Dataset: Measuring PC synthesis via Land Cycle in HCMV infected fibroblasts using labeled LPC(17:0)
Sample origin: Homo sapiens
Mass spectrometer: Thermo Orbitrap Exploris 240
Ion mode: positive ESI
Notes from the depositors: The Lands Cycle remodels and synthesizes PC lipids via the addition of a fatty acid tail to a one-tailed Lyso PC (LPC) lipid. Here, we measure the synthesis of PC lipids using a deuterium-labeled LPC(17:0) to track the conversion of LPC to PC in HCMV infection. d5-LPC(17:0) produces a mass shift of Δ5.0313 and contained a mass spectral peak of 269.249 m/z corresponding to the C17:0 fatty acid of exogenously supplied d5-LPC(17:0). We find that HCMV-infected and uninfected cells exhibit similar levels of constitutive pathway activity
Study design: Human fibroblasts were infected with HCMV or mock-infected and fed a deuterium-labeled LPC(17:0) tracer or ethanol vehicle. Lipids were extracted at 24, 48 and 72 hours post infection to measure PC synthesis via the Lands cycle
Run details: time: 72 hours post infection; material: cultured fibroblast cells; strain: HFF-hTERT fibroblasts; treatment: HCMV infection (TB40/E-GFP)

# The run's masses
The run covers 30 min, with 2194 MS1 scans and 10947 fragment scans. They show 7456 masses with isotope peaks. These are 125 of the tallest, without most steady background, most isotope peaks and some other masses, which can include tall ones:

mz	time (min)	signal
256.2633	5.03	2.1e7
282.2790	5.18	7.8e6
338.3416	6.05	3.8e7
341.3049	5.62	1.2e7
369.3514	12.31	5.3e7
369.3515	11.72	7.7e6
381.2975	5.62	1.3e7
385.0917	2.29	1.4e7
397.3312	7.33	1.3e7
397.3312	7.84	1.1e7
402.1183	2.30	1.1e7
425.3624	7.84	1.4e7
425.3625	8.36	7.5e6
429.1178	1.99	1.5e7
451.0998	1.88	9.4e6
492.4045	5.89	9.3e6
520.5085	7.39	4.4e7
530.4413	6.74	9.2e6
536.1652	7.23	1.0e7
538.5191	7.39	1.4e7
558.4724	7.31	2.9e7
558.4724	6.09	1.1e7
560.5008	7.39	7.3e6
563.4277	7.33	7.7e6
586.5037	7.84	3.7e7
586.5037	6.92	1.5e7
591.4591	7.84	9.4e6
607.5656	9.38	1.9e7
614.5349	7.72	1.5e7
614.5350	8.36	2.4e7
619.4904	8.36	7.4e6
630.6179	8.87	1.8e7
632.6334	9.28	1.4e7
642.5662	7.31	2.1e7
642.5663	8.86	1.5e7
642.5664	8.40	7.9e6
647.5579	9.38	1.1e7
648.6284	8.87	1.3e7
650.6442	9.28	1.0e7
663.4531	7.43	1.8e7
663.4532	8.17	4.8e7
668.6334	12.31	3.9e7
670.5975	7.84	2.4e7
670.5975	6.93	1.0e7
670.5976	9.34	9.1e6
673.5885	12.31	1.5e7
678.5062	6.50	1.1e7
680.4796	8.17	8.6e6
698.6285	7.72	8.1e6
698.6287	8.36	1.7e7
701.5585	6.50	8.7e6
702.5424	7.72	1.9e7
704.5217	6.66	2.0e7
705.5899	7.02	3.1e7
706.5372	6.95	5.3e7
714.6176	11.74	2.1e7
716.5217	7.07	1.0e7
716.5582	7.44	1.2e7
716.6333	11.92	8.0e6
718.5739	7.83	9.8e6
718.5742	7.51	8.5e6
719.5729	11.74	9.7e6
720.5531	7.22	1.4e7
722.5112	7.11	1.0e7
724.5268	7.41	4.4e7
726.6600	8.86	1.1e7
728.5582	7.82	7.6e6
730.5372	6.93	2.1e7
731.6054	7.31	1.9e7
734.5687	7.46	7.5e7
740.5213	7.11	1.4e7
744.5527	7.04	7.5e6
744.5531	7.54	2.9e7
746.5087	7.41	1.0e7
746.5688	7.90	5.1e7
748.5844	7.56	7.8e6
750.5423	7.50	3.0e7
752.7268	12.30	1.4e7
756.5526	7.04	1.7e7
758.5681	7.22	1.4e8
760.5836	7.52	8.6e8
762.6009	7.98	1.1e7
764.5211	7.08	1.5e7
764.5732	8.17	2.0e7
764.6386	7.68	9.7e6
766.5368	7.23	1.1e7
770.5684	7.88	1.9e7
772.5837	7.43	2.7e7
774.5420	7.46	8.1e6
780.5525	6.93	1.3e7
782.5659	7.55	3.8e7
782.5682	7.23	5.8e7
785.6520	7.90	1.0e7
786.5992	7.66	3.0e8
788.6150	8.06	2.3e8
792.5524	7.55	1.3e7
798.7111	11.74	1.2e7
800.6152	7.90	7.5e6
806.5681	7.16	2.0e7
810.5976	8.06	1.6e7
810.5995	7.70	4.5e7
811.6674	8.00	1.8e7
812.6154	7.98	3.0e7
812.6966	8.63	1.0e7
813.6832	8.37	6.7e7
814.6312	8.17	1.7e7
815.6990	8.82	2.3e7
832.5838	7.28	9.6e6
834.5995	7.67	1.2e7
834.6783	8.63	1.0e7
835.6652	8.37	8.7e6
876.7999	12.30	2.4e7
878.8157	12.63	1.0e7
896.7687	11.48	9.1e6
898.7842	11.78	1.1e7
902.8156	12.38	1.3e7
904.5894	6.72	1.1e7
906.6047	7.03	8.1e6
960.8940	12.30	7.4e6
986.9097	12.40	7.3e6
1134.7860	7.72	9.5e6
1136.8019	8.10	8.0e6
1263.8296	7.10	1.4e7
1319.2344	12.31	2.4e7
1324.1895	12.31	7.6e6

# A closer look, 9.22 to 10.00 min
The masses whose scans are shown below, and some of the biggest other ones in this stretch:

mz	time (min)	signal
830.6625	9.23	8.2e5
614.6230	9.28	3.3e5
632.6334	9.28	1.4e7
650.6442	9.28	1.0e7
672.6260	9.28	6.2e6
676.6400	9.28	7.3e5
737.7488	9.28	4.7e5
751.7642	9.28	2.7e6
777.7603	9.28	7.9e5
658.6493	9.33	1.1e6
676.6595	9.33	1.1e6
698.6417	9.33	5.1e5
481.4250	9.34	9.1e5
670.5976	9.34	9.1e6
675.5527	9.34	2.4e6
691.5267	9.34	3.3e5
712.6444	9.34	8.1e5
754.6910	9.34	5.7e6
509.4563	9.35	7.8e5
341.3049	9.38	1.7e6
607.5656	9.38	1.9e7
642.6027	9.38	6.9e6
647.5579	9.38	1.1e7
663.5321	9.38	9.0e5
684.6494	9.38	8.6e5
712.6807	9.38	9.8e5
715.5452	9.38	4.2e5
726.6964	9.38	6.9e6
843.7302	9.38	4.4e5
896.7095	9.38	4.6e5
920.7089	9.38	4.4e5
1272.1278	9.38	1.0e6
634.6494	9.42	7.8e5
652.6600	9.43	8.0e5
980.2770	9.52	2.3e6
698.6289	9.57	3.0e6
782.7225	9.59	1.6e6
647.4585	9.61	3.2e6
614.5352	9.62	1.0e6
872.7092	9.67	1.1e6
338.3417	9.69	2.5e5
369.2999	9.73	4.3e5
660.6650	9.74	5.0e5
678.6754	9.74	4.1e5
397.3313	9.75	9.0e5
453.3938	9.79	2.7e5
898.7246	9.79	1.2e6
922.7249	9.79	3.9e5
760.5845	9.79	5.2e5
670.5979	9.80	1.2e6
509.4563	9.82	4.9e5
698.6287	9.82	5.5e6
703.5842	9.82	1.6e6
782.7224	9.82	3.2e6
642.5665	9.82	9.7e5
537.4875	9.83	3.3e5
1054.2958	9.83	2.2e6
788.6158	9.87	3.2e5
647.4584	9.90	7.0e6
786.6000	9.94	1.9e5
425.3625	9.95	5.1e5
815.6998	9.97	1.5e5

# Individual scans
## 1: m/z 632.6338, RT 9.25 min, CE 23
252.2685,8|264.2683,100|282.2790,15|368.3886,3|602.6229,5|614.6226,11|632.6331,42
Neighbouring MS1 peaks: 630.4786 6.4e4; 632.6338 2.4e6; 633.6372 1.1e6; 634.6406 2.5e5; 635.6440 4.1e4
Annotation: Assigned product ions: 614.6226 C42H80NO+, 282.2790 C18H36NO+, 264.2683 C18H34N+, 252.2685 C17H34N+. The ion is C42H82NO2+. (p = 1.00) Class: Sphingolipids.

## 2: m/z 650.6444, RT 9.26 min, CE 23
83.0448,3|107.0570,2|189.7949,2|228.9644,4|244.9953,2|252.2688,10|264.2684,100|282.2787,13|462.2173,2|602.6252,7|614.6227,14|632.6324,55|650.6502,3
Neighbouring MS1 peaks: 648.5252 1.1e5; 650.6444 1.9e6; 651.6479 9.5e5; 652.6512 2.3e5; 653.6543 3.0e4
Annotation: Fragments: 632.6324 C42H82NO2+, 614.6227 C42H80NO+, 264.2684 C18H34N+. ceramide; Cer 18:1;O2/24:0; C42H83NO3; [M+H]+.

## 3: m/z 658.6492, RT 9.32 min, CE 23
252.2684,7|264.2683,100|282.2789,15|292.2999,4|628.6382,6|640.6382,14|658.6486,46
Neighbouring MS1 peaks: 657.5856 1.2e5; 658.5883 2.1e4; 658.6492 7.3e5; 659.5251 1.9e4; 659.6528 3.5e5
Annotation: Peaks explained: 282.2789 C18H36NO+, 264.2683 C18H34N+. [M+H-H2O]+ of Cer 18:1;O2/26:1, C44H85NO3 (rule-based lipid annotation).

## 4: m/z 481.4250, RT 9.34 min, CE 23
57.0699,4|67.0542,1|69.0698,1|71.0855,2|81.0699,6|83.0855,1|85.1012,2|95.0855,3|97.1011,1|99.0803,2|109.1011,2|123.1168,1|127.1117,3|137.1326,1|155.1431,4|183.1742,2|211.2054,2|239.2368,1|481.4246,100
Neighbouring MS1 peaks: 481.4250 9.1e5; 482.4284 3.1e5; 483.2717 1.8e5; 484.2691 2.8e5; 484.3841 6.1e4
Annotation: Fragments: 81.0699 C6H9+, 57.0699 C4H9+. The ion is C30H57O4+. Possibly formed in the source. (p = 0.99)

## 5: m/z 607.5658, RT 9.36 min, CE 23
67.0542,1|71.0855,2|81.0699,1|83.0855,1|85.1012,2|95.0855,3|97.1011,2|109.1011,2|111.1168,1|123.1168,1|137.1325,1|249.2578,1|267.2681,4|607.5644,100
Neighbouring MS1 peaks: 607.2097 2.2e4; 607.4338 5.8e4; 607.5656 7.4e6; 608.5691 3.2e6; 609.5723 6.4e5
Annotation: Fragment formulas: 267.2681 C18H35O+, 95.0855 C7H11+. The ion is C39H75O4+. (p = 1.00)

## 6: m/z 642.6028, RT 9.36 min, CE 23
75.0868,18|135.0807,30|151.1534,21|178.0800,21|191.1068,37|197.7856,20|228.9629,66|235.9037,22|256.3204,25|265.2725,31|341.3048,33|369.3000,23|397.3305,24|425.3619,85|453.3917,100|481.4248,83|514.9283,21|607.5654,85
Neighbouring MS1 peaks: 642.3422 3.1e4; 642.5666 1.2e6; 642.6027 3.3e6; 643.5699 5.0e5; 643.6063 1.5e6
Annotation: Fragments: 607.5654 C39H75O4+, 341.3048 C21H41O3+, 191.1068 C12H15O2+, 135.0807 C9H11O+. Fragments are those of a diacylglycerol. Mass fits DG 18:0_18:0, C39H76O5, as [M+NH4]+.

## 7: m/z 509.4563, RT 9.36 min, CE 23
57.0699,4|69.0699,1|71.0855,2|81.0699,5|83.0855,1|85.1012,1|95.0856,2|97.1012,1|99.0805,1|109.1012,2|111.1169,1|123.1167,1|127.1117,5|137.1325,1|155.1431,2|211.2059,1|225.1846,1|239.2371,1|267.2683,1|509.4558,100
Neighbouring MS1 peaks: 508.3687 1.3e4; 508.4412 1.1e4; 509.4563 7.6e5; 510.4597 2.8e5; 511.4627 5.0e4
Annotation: The ion is C32H61O4+. (p = 0.99)

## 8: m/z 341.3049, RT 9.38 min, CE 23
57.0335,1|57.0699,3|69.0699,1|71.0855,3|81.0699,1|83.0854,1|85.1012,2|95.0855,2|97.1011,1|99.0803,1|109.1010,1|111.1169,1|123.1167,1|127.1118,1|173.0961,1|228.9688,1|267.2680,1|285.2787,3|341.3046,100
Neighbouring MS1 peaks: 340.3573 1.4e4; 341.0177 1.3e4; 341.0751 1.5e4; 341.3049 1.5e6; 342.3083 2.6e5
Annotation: Appears at about the same time as scan 6, which has this ion among its fragments, so it may be a piece broken off in the ion source. Without that clue: Assigned product ions: 285.2787 C18H37O2+, 95.0855 C7H11+, 85.1012 C6H13+, 81.0699 C6H9+, 71.0855 C5H11+, 57.0699 C4H9+. The ion is C21H41O3+. (p = 1.00) Class: Glycerolipids.

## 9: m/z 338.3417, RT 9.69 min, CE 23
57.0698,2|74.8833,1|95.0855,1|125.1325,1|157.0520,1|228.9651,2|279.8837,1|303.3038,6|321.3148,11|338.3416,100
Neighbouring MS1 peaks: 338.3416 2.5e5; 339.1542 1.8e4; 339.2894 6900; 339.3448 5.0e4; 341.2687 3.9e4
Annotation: Fragments: 321.3148 C22H41O+, 303.3038 C22H39+, 125.1325 C9H17+, 95.0855 C7H11+, 57.0698 C4H9+. The ion is C22H44NO+. (p = 1.00)

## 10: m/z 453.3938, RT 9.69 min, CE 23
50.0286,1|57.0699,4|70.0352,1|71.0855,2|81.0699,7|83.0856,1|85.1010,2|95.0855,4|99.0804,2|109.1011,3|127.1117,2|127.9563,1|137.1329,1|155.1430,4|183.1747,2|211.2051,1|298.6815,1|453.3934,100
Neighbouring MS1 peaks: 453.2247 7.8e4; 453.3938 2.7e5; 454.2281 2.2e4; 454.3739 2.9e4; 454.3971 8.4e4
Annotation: Fragments: 155.1430 C10H19O+, 81.0699 C6H9+. The ion is C28H53O4+. (p = 0.94)

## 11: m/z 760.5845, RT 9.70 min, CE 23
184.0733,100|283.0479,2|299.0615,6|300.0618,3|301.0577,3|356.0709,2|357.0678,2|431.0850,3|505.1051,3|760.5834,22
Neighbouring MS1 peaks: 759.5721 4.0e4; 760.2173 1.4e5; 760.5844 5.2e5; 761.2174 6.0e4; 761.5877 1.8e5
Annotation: Level 3: PC 34:1 | C42H82NO8P | [M+H]+.

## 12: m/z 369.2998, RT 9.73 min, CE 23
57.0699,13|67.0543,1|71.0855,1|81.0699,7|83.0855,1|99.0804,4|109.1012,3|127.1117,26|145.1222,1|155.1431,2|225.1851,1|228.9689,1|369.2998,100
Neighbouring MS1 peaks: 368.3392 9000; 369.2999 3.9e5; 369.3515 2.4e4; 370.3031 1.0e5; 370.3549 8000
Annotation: The ion is C22H41O4+. Possibly formed in the source. (p = 1.00)

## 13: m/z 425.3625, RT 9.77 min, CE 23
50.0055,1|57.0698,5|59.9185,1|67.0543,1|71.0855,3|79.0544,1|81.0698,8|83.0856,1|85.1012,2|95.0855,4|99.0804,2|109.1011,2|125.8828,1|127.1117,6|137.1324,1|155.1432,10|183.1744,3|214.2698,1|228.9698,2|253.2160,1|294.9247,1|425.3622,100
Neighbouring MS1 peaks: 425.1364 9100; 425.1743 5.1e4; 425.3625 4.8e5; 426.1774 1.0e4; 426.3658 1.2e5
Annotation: Fragment formulas: 183.1744 C12H23O+, 155.1432 C10H19O+, 127.1117 C8H15O+, 95.0855 C7H11+, 81.0698 C6H9+, 57.0698 C4H9+. The ion is C26H49O4+. Possibly formed in the source. (p = 1.00)

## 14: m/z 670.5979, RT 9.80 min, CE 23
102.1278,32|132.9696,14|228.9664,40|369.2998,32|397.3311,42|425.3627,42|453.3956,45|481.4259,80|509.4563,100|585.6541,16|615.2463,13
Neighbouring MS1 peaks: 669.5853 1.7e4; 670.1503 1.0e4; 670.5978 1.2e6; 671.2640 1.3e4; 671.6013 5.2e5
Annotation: The ion is C40H80NO6+. (p = 0.99) Class: Glycerolipids.

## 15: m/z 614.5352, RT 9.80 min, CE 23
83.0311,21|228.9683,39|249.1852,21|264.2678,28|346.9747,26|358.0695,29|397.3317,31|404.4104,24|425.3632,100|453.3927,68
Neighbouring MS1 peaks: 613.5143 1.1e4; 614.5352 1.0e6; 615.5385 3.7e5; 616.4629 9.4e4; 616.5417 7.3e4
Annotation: Fragments: 453.3927 C28H53O4+, 425.3632 C26H49O4+, 397.3317 C24H45O4+. The ion is C36H72NO6+. (p = 1.00) Class: Glycerolipids.

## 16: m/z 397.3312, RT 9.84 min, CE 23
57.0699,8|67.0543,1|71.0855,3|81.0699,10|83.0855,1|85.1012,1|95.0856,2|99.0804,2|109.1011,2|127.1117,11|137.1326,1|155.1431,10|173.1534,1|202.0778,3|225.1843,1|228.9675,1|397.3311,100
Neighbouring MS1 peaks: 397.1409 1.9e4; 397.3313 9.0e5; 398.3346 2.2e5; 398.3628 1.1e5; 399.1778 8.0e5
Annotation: Fragments: 155.1431 C10H19O+, 127.1117 C8H15O+, 99.0804 C6H11O+, 81.0699 C6H9+, 71.0855 C5H11+, 57.0699 C4H9+. The ion is C24H45O4+. (p = 0.99)

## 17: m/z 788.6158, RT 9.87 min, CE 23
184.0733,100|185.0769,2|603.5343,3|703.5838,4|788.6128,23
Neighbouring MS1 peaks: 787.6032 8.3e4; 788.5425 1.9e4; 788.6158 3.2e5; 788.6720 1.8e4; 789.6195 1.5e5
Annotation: PC 36:1, C44H86NO8P, [M+H]+; phosphatidylcholine by its class-specific fragments.

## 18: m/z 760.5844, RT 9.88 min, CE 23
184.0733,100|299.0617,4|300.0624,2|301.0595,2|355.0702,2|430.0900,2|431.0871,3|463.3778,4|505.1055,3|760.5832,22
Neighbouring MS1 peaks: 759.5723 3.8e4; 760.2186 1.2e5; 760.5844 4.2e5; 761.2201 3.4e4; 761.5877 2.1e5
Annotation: Lipid: PC 34:1 (C42H82NO8P, [M+H]+). Only the total of carbons and double bonds is known.

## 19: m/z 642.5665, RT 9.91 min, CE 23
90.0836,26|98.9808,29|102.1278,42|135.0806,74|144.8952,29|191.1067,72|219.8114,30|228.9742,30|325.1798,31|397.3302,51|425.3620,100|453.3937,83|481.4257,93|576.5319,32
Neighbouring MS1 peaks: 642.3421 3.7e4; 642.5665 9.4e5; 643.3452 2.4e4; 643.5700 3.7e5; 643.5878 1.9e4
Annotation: Fragments: 481.4257 C30H57O4+, 425.3620 C26H49O4+. The ion is C38H76NO6+. (p = 1.00)

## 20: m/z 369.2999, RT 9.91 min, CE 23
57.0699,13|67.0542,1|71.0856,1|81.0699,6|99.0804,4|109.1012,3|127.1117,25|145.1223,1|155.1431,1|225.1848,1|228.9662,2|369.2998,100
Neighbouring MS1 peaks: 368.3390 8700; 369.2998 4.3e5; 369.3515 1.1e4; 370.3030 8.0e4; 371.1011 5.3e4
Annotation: Fragment formulas: 127.1117 C8H15O+, 81.0699 C6H9+, 57.0699 C4H9+. The ion is C22H41O4+. (p = 1.00)

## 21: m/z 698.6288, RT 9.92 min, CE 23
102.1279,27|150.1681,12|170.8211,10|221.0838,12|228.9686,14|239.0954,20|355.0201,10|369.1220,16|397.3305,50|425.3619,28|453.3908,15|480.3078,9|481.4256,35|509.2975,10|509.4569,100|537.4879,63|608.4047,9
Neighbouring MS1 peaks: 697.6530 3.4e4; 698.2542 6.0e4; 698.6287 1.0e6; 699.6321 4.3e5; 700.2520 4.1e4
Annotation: Assigned ions: 537.4879 C34H65O4+, 509.4569 C32H61O4+, 397.3305 C24H45O4+. The ion is C42H84NO6+. (p = 0.99) Class: Glycerolipids.

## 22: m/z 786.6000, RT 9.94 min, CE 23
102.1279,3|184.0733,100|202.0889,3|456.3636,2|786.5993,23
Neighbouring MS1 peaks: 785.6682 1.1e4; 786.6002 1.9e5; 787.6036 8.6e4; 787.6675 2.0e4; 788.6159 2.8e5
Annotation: Fragments are those of a phosphatidylcholine. Mass fits PC 36:2, C44H84NO8P, as [M+H]+. Only the total of carbons and double bonds is known.

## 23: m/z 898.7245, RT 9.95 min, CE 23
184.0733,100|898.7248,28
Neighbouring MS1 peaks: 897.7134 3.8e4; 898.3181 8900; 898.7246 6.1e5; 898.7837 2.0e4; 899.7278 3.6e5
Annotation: C52H101NO8P+; most likely C52H100NO8P as [M+H]+. No structure assigned. (p = 0.97)

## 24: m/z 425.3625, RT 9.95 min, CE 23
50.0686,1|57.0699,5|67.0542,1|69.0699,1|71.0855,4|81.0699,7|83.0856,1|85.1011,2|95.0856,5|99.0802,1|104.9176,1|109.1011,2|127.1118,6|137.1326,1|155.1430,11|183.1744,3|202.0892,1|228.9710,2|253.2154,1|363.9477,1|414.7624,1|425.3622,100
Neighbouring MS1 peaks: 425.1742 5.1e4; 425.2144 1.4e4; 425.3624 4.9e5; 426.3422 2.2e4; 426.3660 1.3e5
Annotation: Assigned product ions: 155.1430 C10H19O+, 127.1118 C8H15O+, 95.0856 C7H11+, 81.0699 C6H9+, 71.0855 C5H11+, 57.0699 C4H9+. The ion is C26H49O4+. (p = 1.00)

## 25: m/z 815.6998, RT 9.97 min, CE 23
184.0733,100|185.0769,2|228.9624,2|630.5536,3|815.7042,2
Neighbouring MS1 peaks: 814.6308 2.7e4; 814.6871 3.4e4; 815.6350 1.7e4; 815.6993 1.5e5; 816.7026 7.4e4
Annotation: SM 42:1;O2, C47H95N2O6P, [M+H]+; sphingomyelin by its class-specific fragments. Sum composition; the individual chains are not resolved.

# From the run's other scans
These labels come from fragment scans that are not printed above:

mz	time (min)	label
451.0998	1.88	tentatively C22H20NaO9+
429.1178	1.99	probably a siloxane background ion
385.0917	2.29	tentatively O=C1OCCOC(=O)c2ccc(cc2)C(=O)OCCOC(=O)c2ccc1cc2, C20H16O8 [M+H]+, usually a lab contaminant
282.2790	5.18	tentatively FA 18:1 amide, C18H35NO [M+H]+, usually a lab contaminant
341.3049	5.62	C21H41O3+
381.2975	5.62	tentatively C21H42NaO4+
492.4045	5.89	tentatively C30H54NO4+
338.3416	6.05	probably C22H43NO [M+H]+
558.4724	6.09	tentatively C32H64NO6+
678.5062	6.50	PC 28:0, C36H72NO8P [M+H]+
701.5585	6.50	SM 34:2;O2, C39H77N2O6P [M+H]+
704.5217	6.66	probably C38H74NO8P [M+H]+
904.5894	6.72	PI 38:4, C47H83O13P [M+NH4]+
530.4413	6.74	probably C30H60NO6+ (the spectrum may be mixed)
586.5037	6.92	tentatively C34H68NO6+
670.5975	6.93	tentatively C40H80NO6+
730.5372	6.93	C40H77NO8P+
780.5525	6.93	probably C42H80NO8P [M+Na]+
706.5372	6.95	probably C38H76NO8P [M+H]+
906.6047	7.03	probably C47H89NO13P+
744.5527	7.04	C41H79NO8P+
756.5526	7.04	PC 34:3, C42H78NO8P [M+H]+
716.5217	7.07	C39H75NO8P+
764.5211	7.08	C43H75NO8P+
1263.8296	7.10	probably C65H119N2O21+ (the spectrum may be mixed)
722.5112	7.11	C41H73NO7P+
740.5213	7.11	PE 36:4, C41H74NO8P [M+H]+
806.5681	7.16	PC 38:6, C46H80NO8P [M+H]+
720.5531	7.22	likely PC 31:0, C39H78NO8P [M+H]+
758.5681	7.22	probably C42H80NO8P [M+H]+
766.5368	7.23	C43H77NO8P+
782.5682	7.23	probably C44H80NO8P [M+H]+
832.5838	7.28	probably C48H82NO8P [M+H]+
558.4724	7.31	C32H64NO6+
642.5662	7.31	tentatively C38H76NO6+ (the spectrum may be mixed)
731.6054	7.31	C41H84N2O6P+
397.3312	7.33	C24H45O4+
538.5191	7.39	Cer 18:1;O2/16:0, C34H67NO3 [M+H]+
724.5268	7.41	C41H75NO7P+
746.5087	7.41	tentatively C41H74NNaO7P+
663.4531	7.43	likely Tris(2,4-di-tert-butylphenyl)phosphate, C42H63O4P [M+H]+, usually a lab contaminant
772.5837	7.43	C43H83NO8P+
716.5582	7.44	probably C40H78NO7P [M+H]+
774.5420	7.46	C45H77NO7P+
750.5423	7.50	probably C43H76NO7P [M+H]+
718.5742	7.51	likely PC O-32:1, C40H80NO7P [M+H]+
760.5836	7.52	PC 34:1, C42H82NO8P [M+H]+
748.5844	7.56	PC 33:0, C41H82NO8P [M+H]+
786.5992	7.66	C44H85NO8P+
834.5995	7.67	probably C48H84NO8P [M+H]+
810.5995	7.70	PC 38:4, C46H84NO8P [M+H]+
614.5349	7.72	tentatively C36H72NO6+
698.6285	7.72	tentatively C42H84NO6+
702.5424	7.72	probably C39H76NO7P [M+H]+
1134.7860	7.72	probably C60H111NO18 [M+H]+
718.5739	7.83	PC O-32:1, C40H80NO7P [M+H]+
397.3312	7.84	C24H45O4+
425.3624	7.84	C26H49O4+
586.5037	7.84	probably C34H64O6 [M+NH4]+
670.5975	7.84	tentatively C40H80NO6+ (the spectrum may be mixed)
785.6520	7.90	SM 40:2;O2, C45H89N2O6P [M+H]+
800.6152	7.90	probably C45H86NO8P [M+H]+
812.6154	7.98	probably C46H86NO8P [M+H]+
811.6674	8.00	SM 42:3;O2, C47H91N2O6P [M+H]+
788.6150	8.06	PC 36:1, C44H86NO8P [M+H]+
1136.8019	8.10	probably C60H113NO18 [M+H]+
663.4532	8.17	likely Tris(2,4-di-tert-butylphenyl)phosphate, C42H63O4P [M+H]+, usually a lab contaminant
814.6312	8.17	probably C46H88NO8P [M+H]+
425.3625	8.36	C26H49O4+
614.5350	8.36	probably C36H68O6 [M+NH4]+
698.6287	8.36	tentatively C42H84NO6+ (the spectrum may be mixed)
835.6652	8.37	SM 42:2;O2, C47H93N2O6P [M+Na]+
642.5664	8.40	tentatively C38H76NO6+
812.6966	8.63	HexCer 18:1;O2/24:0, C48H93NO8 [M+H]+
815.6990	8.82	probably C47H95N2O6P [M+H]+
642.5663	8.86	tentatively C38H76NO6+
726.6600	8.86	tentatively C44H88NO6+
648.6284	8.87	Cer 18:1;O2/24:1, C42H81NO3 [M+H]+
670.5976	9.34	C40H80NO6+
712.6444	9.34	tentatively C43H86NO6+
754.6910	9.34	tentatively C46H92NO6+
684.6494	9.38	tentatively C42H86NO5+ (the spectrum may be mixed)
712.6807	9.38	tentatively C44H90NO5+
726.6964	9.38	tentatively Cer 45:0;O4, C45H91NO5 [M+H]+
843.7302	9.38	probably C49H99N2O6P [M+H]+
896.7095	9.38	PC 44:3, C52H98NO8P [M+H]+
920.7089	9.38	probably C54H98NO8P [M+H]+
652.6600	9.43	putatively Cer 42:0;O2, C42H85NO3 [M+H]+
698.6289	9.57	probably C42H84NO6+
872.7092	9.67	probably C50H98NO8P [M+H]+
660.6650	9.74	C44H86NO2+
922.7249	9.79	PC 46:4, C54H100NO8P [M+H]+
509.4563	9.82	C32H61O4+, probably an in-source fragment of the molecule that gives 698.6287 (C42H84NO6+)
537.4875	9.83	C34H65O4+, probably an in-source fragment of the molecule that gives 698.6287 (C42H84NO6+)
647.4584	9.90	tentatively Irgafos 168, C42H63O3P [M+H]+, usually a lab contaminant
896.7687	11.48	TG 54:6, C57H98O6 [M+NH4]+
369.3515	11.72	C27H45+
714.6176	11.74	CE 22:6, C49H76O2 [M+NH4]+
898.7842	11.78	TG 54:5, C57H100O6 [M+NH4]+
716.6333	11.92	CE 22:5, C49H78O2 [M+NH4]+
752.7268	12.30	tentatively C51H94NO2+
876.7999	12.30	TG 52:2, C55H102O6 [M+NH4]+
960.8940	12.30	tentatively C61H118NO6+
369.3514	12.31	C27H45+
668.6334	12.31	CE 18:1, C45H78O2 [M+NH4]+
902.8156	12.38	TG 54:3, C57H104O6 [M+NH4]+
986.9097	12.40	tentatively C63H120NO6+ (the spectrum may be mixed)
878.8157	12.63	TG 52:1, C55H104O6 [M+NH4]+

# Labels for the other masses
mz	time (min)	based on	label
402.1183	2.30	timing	probably [M+NH4]+ of the molecule that gives 385.0917 (C20H16O8), usually a lab contaminant
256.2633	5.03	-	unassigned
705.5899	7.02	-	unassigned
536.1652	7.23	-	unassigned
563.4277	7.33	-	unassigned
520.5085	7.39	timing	probably [M+H-H2O]+ of the molecule that gives 538.5191 (Cer 18:1;O2/16:0)
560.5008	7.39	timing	probably [M+Na]+ of the molecule that gives 538.5191 (Cer 18:1;O2/16:0)
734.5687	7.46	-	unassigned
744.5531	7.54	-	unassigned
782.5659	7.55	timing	probably [M+Na]+ of the molecule that gives 760.5836 (PC 34:1)
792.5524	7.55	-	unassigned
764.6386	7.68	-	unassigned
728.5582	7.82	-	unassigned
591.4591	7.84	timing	probably [M+Na]+ of the molecule that gives 586.5037 (C34H64O6)
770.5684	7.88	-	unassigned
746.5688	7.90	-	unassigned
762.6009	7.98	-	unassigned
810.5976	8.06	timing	probably [M+Na]+ of the molecule that gives 788.6150 (PC 36:1)
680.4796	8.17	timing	probably [M+NH4]+ of the molecule that gives 663.4532 (likely Tris(2,4-di-tert-butylphenyl)phosphate), usually a lab contaminant
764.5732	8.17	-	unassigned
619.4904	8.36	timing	probably [M+Na]+ of the molecule that gives 614.5350 (C36H68O6)
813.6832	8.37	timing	probably [M+H]+ of the molecule that gives 835.6652 (SM 42:2;O2)
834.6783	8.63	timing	probably [M+Na]+ of the molecule that gives 812.6966 (HexCer 18:1;O2/24:0)
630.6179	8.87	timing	probably [M+H-H2O]+ of the molecule that gives 648.6284 (Cer 18:1;O2/24:1)
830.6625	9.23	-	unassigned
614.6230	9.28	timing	probably [M+H-2H2O]+ of the molecule that gives 650.6442 (Cer 18:1;O2/24:0)
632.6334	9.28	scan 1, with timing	probably [M+H-H2O]+ of the molecule that gives 650.6442 (Cer 18:1;O2/24:0)
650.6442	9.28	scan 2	Cer 18:1;O2/24:0, C42H83NO3 [M+H]+
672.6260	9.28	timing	probably [M+Na]+ of the molecule that gives 650.6442 (Cer 18:1;O2/24:0)
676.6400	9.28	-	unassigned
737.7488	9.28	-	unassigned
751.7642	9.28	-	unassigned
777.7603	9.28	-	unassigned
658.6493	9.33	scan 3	Cer 18:1;O2/26:1, C44H85NO3 [M+H-H2O]+
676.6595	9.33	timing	probably [M+H]+ of the molecule that gives 658.6493 (Cer 18:1;O2/26:1)
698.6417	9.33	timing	probably [M+Na]+ of the molecule that gives 658.6493 (Cer 18:1;O2/26:1)
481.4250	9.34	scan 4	C30H57O4+
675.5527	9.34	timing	probably [M+Na]+ of the molecule that gives 670.5976 (C40H76O6)
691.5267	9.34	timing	probably [M+K]+ of the molecule that gives 670.5976 (C40H76O6)
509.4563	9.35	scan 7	C32H61O4+
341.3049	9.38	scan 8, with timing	C21H41O3+, probably an in-source fragment of the molecule that gives 642.6027 (DG 18:0_18:0)
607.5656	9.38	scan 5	C39H75O4+
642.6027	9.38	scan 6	DG 18:0_18:0, C39H76O5 [M+NH4]+
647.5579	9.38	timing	probably [M+Na]+ of the molecule that gives 642.6027 (DG 18:0_18:0)
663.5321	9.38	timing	probably [M+K]+ of the molecule that gives 642.6027 (DG 18:0_18:0)
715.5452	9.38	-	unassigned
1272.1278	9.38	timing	probably [2M+Na]+ of the molecule that gives 642.6027 (DG 18:0_18:0)
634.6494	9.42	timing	probably [M+H-H2O]+ of the molecule that gives 652.6600 (putatively Cer 42:0;O2)
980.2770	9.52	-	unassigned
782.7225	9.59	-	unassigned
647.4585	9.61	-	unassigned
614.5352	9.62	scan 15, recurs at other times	C36H72NO6+ (perhaps background, or a peak's tail)
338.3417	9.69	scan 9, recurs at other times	C22H44NO+ (perhaps background, or a peak's tail)
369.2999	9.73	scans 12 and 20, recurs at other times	C22H41O4+ (perhaps background, or a peak's tail)
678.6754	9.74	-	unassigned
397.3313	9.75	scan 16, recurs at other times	C24H45O4+ (perhaps background, or a peak's tail)
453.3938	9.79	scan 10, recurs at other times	C28H53O4+ (perhaps background, or a peak's tail)
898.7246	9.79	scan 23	probably C52H100NO8P [M+H]+
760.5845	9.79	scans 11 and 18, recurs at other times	PC 34:1, C42H82NO8P [M+H]+ (perhaps background, or a peak's tail)
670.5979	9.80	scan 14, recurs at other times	C40H80NO6+ (perhaps background, or a peak's tail)
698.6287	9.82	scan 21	C42H84NO6+
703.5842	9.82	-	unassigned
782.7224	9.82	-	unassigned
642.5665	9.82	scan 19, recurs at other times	C38H76NO6+ (perhaps background, or a peak's tail)
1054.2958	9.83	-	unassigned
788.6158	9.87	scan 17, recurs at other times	PC 36:1, C44H86NO8P [M+H]+ (perhaps background, or a peak's tail)
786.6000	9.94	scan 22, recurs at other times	PC 36:2, C44H84NO8P [M+H]+ (perhaps background, or a peak's tail)
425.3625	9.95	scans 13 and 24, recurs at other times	C26H49O4+ (perhaps background, or a peak's tail)
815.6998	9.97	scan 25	SM 42:1;O2, C47H95N2O6P [M+H]+
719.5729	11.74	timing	probably [M+Na]+ of the molecule that gives 714.6176 (CE 22:6)
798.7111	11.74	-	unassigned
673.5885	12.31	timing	probably [M+Na]+ of the molecule that gives 668.6334 (CE 18:1)
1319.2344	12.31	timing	probably [2M+NH4]+ of the molecule that gives 668.6334 (CE 18:1)
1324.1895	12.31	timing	probably [2M+Na]+ of the molecule that gives 668.6334 (CE 18:1)

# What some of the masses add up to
- At 2.29 min, 2 masses probably come from one molecule, tentatively O=C1OCCOC(=O)c2ccc(cc2)C(=O)OCCOC(=O)c2ccc1cc2 (C20H16O8), usually a lab contaminant: 385.0917 [M+H]+ and 402.1183 [M+NH4]+.
- At 7.39 min, 3 masses probably come from one molecule, Cer 18:1;O2/16:0 (C34H67NO3): 538.5191 [M+H]+, 560.5008 [M+Na]+ and 520.5085 [M+H-H2O]+.
- At 7.52 min, 2 masses probably come from one molecule, PC 34:1 (C42H82NO8P): 760.5836 [M+H]+ and 782.5659 [M+Na]+.
- At 7.84 min, 2 masses probably come from one molecule, C34H64O6: 586.5037 [M+NH4]+ and 591.4591 [M+Na]+.
- At 8.06 min, 2 masses probably come from one molecule, PC 36:1 (C44H86NO8P): 788.6150 [M+H]+ and 810.5976 [M+Na]+.
- At 8.17 min, 2 masses probably come from one molecule, likely Tris(2,4-di-tert-butylphenyl)phosphate (C42H63O4P), usually a lab contaminant: 663.4532 [M+H]+ and 680.4796 [M+NH4]+.
- At 8.36 min, 2 masses probably come from one molecule, C36H68O6: 614.5350 [M+NH4]+ and 619.4904 [M+Na]+.
- At 8.37 min, 2 masses probably come from one molecule, SM 42:2;O2 (C47H93N2O6P): 835.6652 [M+Na]+ and 813.6832 [M+H]+.
- At 8.63 min, 2 masses probably come from one molecule, HexCer 18:1;O2/24:0 (C48H93NO8): 812.6966 [M+H]+ and 834.6783 [M+Na]+.
- At 8.87 min, 2 masses probably come from one molecule, Cer 18:1;O2/24:1 (C42H81NO3): 648.6284 [M+H]+ and 630.6179 [M+H-H2O]+.
- At 9.28 min, 4 masses probably come from one molecule, Cer 18:1;O2/24:0 (C42H83NO3): 650.6442 [M+H]+, 672.6260 [M+Na]+, 632.6334 [M+H-H2O]+ and 614.6230 [M+H-2H2O]+.
- At 9.33 min, 3 masses probably come from one molecule, Cer 18:1;O2/26:1 (C44H85NO3): 658.6493 [M+H-H2O]+, 676.6595 [M+H]+ and 698.6417 [M+Na]+.
- At 9.34 min, 3 masses probably come from one molecule, C40H76O6: 670.5976 [M+NH4]+, 675.5527 [M+Na]+ and 691.5267 [M+K]+.
- At 9.38 min, 5 masses probably come from one molecule, DG 18:0_18:0 (C39H76O5): 642.6027 [M+NH4]+, 647.5579 [M+Na]+, 663.5321 [M+K]+, 1272.1278 [2M+Na]+ and 341.3049 fragment.
- At 9.43 min, 2 masses probably come from one molecule, putatively Cer 42:0;O2 (C42H85NO3): 652.6600 [M+H]+ and 634.6494 [M+H-H2O]+.
- At 11.74 min, 2 masses probably come from one molecule, CE 22:6 (C49H76O2): 714.6176 [M+NH4]+ and 719.5729 [M+Na]+.
- At 12.31 min, 4 masses probably come from one molecule, CE 18:1 (C45H78O2): 668.6334 [M+NH4]+, 673.5885 [M+Na]+, 1324.1895 [2M+Na]+ and 1319.2344 [2M+NH4]+.